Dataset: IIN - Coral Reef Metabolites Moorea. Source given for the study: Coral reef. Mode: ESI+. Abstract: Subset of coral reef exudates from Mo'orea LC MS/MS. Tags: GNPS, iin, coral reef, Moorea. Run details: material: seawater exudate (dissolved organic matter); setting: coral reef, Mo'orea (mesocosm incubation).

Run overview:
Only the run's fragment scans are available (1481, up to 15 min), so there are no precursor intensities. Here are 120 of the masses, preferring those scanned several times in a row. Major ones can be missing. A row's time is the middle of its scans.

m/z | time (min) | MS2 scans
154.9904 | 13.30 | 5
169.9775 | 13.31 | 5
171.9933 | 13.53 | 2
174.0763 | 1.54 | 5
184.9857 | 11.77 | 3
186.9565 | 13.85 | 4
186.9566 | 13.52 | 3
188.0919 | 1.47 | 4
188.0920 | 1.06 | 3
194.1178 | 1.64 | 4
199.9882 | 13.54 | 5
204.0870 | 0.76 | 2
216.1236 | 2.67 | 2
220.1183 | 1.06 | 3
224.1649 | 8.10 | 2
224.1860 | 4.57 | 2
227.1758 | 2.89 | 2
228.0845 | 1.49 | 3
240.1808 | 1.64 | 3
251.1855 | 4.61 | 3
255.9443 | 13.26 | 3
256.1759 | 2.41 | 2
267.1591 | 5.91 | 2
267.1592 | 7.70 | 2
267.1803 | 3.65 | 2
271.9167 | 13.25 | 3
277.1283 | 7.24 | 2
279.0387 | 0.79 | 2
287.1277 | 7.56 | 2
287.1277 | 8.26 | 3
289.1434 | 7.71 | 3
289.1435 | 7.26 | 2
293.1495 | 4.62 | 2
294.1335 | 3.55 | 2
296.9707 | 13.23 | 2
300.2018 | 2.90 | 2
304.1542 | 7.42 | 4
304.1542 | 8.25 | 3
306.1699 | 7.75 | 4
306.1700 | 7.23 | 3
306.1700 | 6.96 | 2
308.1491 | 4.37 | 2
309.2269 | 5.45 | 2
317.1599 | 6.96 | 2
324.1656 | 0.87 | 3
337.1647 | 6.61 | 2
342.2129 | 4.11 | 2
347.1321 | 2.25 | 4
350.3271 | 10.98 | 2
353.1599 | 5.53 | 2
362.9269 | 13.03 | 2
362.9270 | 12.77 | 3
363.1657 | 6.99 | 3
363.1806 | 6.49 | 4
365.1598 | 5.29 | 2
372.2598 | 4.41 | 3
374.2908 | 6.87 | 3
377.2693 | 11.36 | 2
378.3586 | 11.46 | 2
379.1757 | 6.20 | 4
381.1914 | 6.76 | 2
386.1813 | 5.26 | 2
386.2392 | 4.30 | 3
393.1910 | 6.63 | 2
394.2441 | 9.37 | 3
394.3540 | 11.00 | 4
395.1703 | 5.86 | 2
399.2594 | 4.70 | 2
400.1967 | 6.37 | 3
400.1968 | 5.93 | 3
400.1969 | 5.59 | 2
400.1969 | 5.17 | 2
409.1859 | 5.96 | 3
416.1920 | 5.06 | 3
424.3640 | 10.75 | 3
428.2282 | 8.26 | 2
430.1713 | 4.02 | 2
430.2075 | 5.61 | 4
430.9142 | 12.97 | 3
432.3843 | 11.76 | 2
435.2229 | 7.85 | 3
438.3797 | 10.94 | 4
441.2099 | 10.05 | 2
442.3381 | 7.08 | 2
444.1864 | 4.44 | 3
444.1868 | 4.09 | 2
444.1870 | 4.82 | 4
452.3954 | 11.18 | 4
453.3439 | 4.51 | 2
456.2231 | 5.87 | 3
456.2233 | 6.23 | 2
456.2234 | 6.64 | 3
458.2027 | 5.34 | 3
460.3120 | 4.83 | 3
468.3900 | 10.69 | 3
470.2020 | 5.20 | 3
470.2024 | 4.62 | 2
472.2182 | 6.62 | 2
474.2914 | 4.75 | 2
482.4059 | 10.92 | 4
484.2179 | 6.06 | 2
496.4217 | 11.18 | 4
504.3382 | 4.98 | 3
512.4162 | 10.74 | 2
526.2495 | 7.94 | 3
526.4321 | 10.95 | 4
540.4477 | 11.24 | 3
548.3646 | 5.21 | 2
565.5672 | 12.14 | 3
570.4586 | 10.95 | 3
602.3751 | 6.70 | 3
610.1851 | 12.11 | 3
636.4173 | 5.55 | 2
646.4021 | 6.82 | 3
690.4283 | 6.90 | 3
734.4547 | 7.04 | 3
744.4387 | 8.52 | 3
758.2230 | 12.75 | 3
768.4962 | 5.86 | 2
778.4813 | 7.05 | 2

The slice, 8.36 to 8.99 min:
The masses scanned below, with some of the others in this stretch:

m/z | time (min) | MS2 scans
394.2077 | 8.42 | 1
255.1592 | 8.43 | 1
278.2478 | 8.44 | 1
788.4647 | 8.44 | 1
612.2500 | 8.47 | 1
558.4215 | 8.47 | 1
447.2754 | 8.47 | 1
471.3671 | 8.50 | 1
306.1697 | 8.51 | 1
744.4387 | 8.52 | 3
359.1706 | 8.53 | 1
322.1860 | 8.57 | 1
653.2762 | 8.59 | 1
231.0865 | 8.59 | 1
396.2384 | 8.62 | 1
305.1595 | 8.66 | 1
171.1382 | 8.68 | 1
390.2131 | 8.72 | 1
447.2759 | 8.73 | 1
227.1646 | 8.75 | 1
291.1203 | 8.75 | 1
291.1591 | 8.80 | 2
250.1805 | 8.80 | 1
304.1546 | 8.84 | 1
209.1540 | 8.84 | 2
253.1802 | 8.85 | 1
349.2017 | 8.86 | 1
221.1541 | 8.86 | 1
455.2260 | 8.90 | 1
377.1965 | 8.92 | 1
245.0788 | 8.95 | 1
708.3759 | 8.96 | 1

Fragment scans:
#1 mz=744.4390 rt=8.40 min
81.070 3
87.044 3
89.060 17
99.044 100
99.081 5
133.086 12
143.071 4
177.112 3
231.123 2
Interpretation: Likely formula C34H62O16 ([M+NH4]+, ion C34H66NO16+). (p = 0.99)

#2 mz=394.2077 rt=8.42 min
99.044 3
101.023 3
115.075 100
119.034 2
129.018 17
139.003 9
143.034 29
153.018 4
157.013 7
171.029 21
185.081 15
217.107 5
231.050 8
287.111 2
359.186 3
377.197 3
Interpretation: Peaks explained: 185.081 C9H13O4+, 171.029 C7H7O5+, 157.013 C6H5O5+, 143.034 C6H7O4+, 129.018 C5H5O4+, 115.075 C6H11O2+. Likely formula C17H28O9 ([M+NH4]+, ion C17H32NO9+). (p = 0.96)

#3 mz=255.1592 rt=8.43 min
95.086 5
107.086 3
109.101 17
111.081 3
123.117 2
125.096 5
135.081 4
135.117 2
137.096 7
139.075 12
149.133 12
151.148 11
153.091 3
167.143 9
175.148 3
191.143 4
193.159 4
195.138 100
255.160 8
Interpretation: Assigned product ions: 195.138 C12H19O2+, 149.133 C11H17+, 139.075 C8H11O2+, 109.101 C8H13+. The ion is C14H23O4+. (p = 0.99)

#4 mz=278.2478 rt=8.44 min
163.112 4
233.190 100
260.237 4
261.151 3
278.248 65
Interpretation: Fragment formulas: 260.237 C18H30N+, 233.190 C16H25O+. The ion is C18H32NO+. (p = 1.00) Likely class: Benzene and substituted derivatives.

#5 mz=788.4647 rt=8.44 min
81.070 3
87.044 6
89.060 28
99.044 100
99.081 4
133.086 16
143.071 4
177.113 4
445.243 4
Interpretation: Assigned ions: 99.044 C5H7O2+, 89.060 C4H9O2+. Likely formula C36H66O17 ([M+NH4]+, ion C36H70NO17+). (p = 0.95)

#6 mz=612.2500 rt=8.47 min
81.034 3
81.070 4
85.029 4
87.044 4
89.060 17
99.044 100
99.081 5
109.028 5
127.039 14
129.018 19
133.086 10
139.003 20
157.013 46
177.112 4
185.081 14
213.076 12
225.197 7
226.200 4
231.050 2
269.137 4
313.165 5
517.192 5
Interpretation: Peaks explained: 157.013 C6H5O5+, 99.044 C5H7O2+. Likely formula C25H38O16 ([M+NH4]+, ion C25H42NO16+). (p = 0.99)

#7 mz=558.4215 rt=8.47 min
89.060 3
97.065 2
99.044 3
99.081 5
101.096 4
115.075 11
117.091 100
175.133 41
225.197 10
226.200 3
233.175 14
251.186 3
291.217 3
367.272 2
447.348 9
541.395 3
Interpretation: Fragments: 233.175 C12H25O4+, 175.133 C9H19O3+, 117.091 C6H13O2+. [M+NH4]+ of C27H56O10; best candidate, uncertain: PPG (9), CC(O)COC(C)COC(C)COC(C)COC(C)COC(C)COC(C)COC(C)COC(C)CO. (p = 0.67).
Structure candidates for C27H56O10 [M+NH4]+, most likely first: PPG (9), CC(O)COC(C)COC(C)COC(C)COC(C)COC(C)COC(C)COC(C)COC(C)CO: 0.67 | something else: 0.33

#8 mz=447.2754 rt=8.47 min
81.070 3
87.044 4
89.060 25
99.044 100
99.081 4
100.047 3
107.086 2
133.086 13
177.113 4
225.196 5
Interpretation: Fragments with one fitting formula: 133.086 C6H13O3+, 99.044 C5H7O2+, 89.060 C4H9O2+. Commonly read as 89.060 (polyethylene glycol unit), though other structures fit. Candidate ion formulas, none certain: C26H39O6+, score 0.50.

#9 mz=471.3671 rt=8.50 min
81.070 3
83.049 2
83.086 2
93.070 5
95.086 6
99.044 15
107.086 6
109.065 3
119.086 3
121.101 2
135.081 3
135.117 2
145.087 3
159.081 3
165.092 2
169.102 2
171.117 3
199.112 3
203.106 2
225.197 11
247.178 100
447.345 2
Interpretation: Fragments with one fitting formula: 107.086 C8H11+, 99.044 C5H7O2+, 95.086 C7H11+.

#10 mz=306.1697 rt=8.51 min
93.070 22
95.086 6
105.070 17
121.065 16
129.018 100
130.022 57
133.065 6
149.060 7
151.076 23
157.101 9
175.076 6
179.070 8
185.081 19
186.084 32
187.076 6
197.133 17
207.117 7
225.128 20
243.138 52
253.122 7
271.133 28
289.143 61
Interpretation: Precursor loses NH3 to 289.143, H2O + NH3 to 271.133. Likely formula C17H20O4 ([M+NH4]+, ion C17H24NO4+). This scan alone may not settle the call. (p = 0.75)

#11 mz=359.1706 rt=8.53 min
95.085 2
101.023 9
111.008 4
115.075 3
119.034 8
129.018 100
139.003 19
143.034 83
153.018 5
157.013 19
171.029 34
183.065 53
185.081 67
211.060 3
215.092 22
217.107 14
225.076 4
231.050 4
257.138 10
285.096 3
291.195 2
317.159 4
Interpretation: Fragments: 185.081 C9H13O4+, 183.065 C9H11O4+, 143.034 C6H7O4+, 129.018 C5H5O4+. Likely formula C17H26O8 ([M+H]+, ion C17H27O8+). (p = 0.85)

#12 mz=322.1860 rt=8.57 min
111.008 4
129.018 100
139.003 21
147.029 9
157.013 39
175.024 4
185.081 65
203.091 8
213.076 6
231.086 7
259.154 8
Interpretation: Assigned ions: 259.154 C13H23O5+, 157.013 C6H5O5+, 147.029 C5H7O5+, 129.018 C5H5O4+. Tentatively 1,3-Dibutyl citrate, CCCCOC(=O)CC(O)(CC(=O)OCCCC)C(=O)O or a related isomer (C14H24O7, [M+NH4]+). (p = 0.51).
Structure candidates for C14H24O7 [M+NH4]+, most likely first: 1,3-Dibutyl citrate, CCCCOC(=O)CC(O)(CC(=O)OCCCC)C(=O)O: 0.28 | 5-butoxy-3-butoxycarbonyl-3-hydroxy-5-oxopentanoic acid, CCCCOC(=O)CC(O)(CC(=O)O)C(=O)OCCCC: 0.09 | something else: 0.63

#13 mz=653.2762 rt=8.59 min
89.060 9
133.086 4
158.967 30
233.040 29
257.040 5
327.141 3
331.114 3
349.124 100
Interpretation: Candidate ion formulas, none certain: C29H50O12PS+, score 0.64. If right, neutral C29H49O12PS, [M+H]+. Under C29H50O12PS+: assigned product ions: 257.040 C11H14O3PS+, 233.040 C9H14O3PS+, 89.060 C4H9O2+.

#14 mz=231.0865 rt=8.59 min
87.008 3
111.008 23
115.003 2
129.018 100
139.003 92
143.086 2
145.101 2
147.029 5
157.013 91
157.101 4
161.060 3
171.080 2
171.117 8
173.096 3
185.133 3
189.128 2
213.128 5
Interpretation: The ion is C10H15O6+. (p = 1.00) Likely class: Carboxylic acids and derivatives.

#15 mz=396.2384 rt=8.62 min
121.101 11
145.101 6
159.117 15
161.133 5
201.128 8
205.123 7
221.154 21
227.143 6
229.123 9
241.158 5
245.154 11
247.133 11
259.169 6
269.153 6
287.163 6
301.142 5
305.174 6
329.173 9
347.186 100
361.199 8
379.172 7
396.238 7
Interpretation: Likely formula C21H30O6 ([M+NH4]+, ion C21H34NO6+). (p = 0.98)

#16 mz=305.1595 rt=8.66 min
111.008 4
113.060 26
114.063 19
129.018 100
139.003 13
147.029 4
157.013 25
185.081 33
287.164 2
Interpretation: Peaks explained: 185.081 C9H13O4+, 129.018 C5H5O4+. Likely formula C14H24O7 ([M+H]+, ion C14H25O7+). (p = 0.96)

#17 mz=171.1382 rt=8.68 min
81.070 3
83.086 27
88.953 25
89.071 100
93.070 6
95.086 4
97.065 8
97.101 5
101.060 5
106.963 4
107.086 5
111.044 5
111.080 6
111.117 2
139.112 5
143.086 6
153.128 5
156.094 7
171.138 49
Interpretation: Fragments: 97.065 C6H9O+, 83.086 C6H11+. Likely formula C10H18O2 ([M+H]+, ion C10H19O2+).

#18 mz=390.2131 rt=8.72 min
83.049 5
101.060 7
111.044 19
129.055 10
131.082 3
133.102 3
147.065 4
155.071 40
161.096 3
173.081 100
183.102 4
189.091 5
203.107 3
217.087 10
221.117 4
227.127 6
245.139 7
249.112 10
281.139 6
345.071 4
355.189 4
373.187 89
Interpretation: Assigned ions: 373.187 C18H29O8+, 173.081 C8H13O4+. Likely formula C18H28O8 ([M+NH4]+, ion C18H32NO8+). (p = 0.97).
Structure candidates for C18H28O8 [M+NH4]+, most likely first: O=C1CCCCC(=O)OCCOC(=O)CCCCC(=O)OCCCCO1 (in silico): 0.11 | something else: 0.89

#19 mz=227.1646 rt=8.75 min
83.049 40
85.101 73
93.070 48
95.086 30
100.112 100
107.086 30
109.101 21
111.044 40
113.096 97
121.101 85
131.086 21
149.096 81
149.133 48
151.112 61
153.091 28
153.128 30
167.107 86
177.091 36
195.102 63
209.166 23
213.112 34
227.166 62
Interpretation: Fragments with one fitting formula: 151.112 C10H15O+, 149.133 C11H17+, 121.101 C9H13+, 113.096 C7H13O+, 85.101 C6H13+.

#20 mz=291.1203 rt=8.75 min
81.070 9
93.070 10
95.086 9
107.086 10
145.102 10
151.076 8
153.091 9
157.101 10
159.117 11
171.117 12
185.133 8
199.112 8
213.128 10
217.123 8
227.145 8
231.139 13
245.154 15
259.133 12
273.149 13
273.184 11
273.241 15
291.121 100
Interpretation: Peaks explained: 171.117 C13H15+, 159.117 C12H15+, 157.101 C12H13+, 93.070 C7H9+. Likely formula C14H20O5 ([M+Na]+, ion C14H20NaO5+). (p = 0.72)

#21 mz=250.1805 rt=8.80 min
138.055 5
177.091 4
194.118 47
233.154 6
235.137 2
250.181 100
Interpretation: Precursor loses NH3 to 233.154, C4H8 to 194.118. Assigned ions: 233.154 C15H21O2+, 194.118 C11H16NO2+, 177.091 C11H13O2+, 138.055 C7H8NO2+. [M+H]+ of C15H23NO2; best candidate, uncertain: 3,5-ditert-butyl-4-hydroxybenzamide, CC(C)(C)c1cc(C(N)=O)cc(C(C)(C)C)c1O. (p = 0.60).
Structure candidates for C15H23NO2 [M+H]+, most likely first: 3,5-ditert-butyl-4-hydroxybenzamide, CC(C)(C)c1cc(C(N)=O)cc(C(C)(C)C)c1O: 0.60 | 2,3-ditert-butyl-4-hydroxybenzamide, CC(C)(C)c1c(O)ccc(C(N)=O)c1C(C)(C)C: 0.04 | something else: 0.36

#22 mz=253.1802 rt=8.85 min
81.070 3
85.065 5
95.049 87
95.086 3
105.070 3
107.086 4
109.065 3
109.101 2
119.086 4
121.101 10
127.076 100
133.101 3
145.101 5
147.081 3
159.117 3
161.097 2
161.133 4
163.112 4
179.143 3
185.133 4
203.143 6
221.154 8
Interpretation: Fragment formulas: 221.154 C14H21O2+, 203.143 C14H19O+, 127.076 C7H11O2+, 121.101 C9H13+, 95.049 C6H7O+, 85.065 C5H9O+. Likely formula C15H24O3 ([M+H]+, ion C15H25O3+). (p = 0.90)

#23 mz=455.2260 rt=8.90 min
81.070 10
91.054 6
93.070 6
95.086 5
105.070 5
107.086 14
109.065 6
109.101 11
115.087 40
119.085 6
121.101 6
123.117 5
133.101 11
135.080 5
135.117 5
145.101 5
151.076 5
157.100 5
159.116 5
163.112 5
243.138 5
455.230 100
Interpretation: Fragments with one fitting formula: 133.101 C10H13+, 115.087 C5H11N2O+, 109.101 C8H13+, 107.086 C8H11+, 81.070 C6H9+. Candidate ion formulas, none certain: C19H31N6O7+, score 0.09.

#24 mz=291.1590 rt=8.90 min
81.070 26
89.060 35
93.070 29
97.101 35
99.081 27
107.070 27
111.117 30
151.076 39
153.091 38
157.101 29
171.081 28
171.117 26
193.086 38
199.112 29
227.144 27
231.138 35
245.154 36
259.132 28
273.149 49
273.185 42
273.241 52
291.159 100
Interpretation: Precursor loses H2O to 273.149, CH4O to 259.132, CH2O2 to 245.154, C2H4O2 to 231.138. Fragments: 273.149 C17H21O3+, 193.086 C11H13O3+, 153.091 C9H13O2+, 151.076 C9H11O2+. The ion is C17H23O4+. (p = 0.99)

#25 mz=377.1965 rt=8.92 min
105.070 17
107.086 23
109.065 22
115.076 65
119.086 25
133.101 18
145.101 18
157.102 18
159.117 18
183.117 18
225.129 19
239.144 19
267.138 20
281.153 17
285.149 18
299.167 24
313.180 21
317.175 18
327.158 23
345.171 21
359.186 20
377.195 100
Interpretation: Precursor loses H2O to 359.186, CH4O to 345.171, C2H4O2 to 317.175, CH2O2 + H2O to 313.180. Likely formula C21H28O6 ([M+H]+, ion C21H29O6+). This scan alone may not settle the call. (p = 0.81)

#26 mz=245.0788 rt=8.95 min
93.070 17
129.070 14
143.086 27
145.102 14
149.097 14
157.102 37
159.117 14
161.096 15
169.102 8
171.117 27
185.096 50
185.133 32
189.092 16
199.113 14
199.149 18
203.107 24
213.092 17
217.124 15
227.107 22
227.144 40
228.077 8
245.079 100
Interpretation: Peaks explained: 161.096 C11H13O+, 143.086 C11H11+, 93.070 C7H9+. Best ion formula, uncertain: C12H14NaO4+.

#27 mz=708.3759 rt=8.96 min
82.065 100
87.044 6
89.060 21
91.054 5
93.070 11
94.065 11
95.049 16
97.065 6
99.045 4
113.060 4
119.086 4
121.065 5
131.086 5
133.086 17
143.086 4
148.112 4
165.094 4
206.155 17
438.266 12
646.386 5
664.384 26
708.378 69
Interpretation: Fragments with one fitting formula: 133.086 C6H13O3+, 95.049 C6H7O+, 94.065 C6H8N+, 89.060 C4H9O2+, 82.065 C5H8N+. Commonly read as 133.086 (polyethylene glycol unit), 89.060 (polyethylene glycol unit), though other structures fit. Candidate ion formulas, none certain: C40H54NO10+, score 0.43.

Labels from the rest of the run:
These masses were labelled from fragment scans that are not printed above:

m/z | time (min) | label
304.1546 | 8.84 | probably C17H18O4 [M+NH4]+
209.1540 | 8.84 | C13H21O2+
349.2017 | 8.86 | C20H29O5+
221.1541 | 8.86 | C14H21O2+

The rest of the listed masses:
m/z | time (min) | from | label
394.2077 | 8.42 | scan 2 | probably C17H28O9 [M+NH4]+
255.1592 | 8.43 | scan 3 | C14H23O4+
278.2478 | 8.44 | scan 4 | C18H32NO+
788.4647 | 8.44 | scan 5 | probably C36H66O17 [M+NH4]+, in a PEG-type series, so probably a contaminant
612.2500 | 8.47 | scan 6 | probably C25H38O16 [M+NH4]+
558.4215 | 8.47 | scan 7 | tentatively PPG (9), C27H56O10 [M+NH4]+, usually a lab contaminant
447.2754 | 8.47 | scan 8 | not assigned
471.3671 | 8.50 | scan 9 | not assigned
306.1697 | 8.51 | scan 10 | probably C17H20O4 [M+NH4]+
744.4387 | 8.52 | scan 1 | probably C34H62O16 [M+NH4]+, in a PEG-type series, so probably a contaminant
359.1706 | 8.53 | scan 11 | probably C17H26O8 [M+H]+
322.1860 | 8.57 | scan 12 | tentatively 1,3-Dibutyl citrate or an isomer, C14H24O7 [M+NH4]+, usually a lab contaminant
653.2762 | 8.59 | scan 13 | not assigned
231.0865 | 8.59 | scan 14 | C10H15O6+
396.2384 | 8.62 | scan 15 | probably C21H30O6 [M+NH4]+
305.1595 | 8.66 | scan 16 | probably C14H24O7 [M+H]+
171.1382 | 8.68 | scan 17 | probably C10H18O2 [M+H]+
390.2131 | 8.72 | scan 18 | probably C18H28O8 [M+NH4]+
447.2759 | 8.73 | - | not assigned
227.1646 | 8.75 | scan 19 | not assigned
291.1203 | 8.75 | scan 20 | probably C14H20O5 [M+Na]+
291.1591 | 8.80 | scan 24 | C17H23O4+
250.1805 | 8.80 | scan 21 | tentatively 3,5-ditert-butyl-4-hydroxybenzamide, C15H23NO2 [M+H]+, usually a lab contaminant
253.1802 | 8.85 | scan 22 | probably C15H24O3 [M+H]+
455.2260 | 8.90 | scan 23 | not assigned
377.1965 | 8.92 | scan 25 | probably C21H28O6 [M+H]+
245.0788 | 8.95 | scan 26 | tentatively C12H14NaO4+
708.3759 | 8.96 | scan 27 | not assigned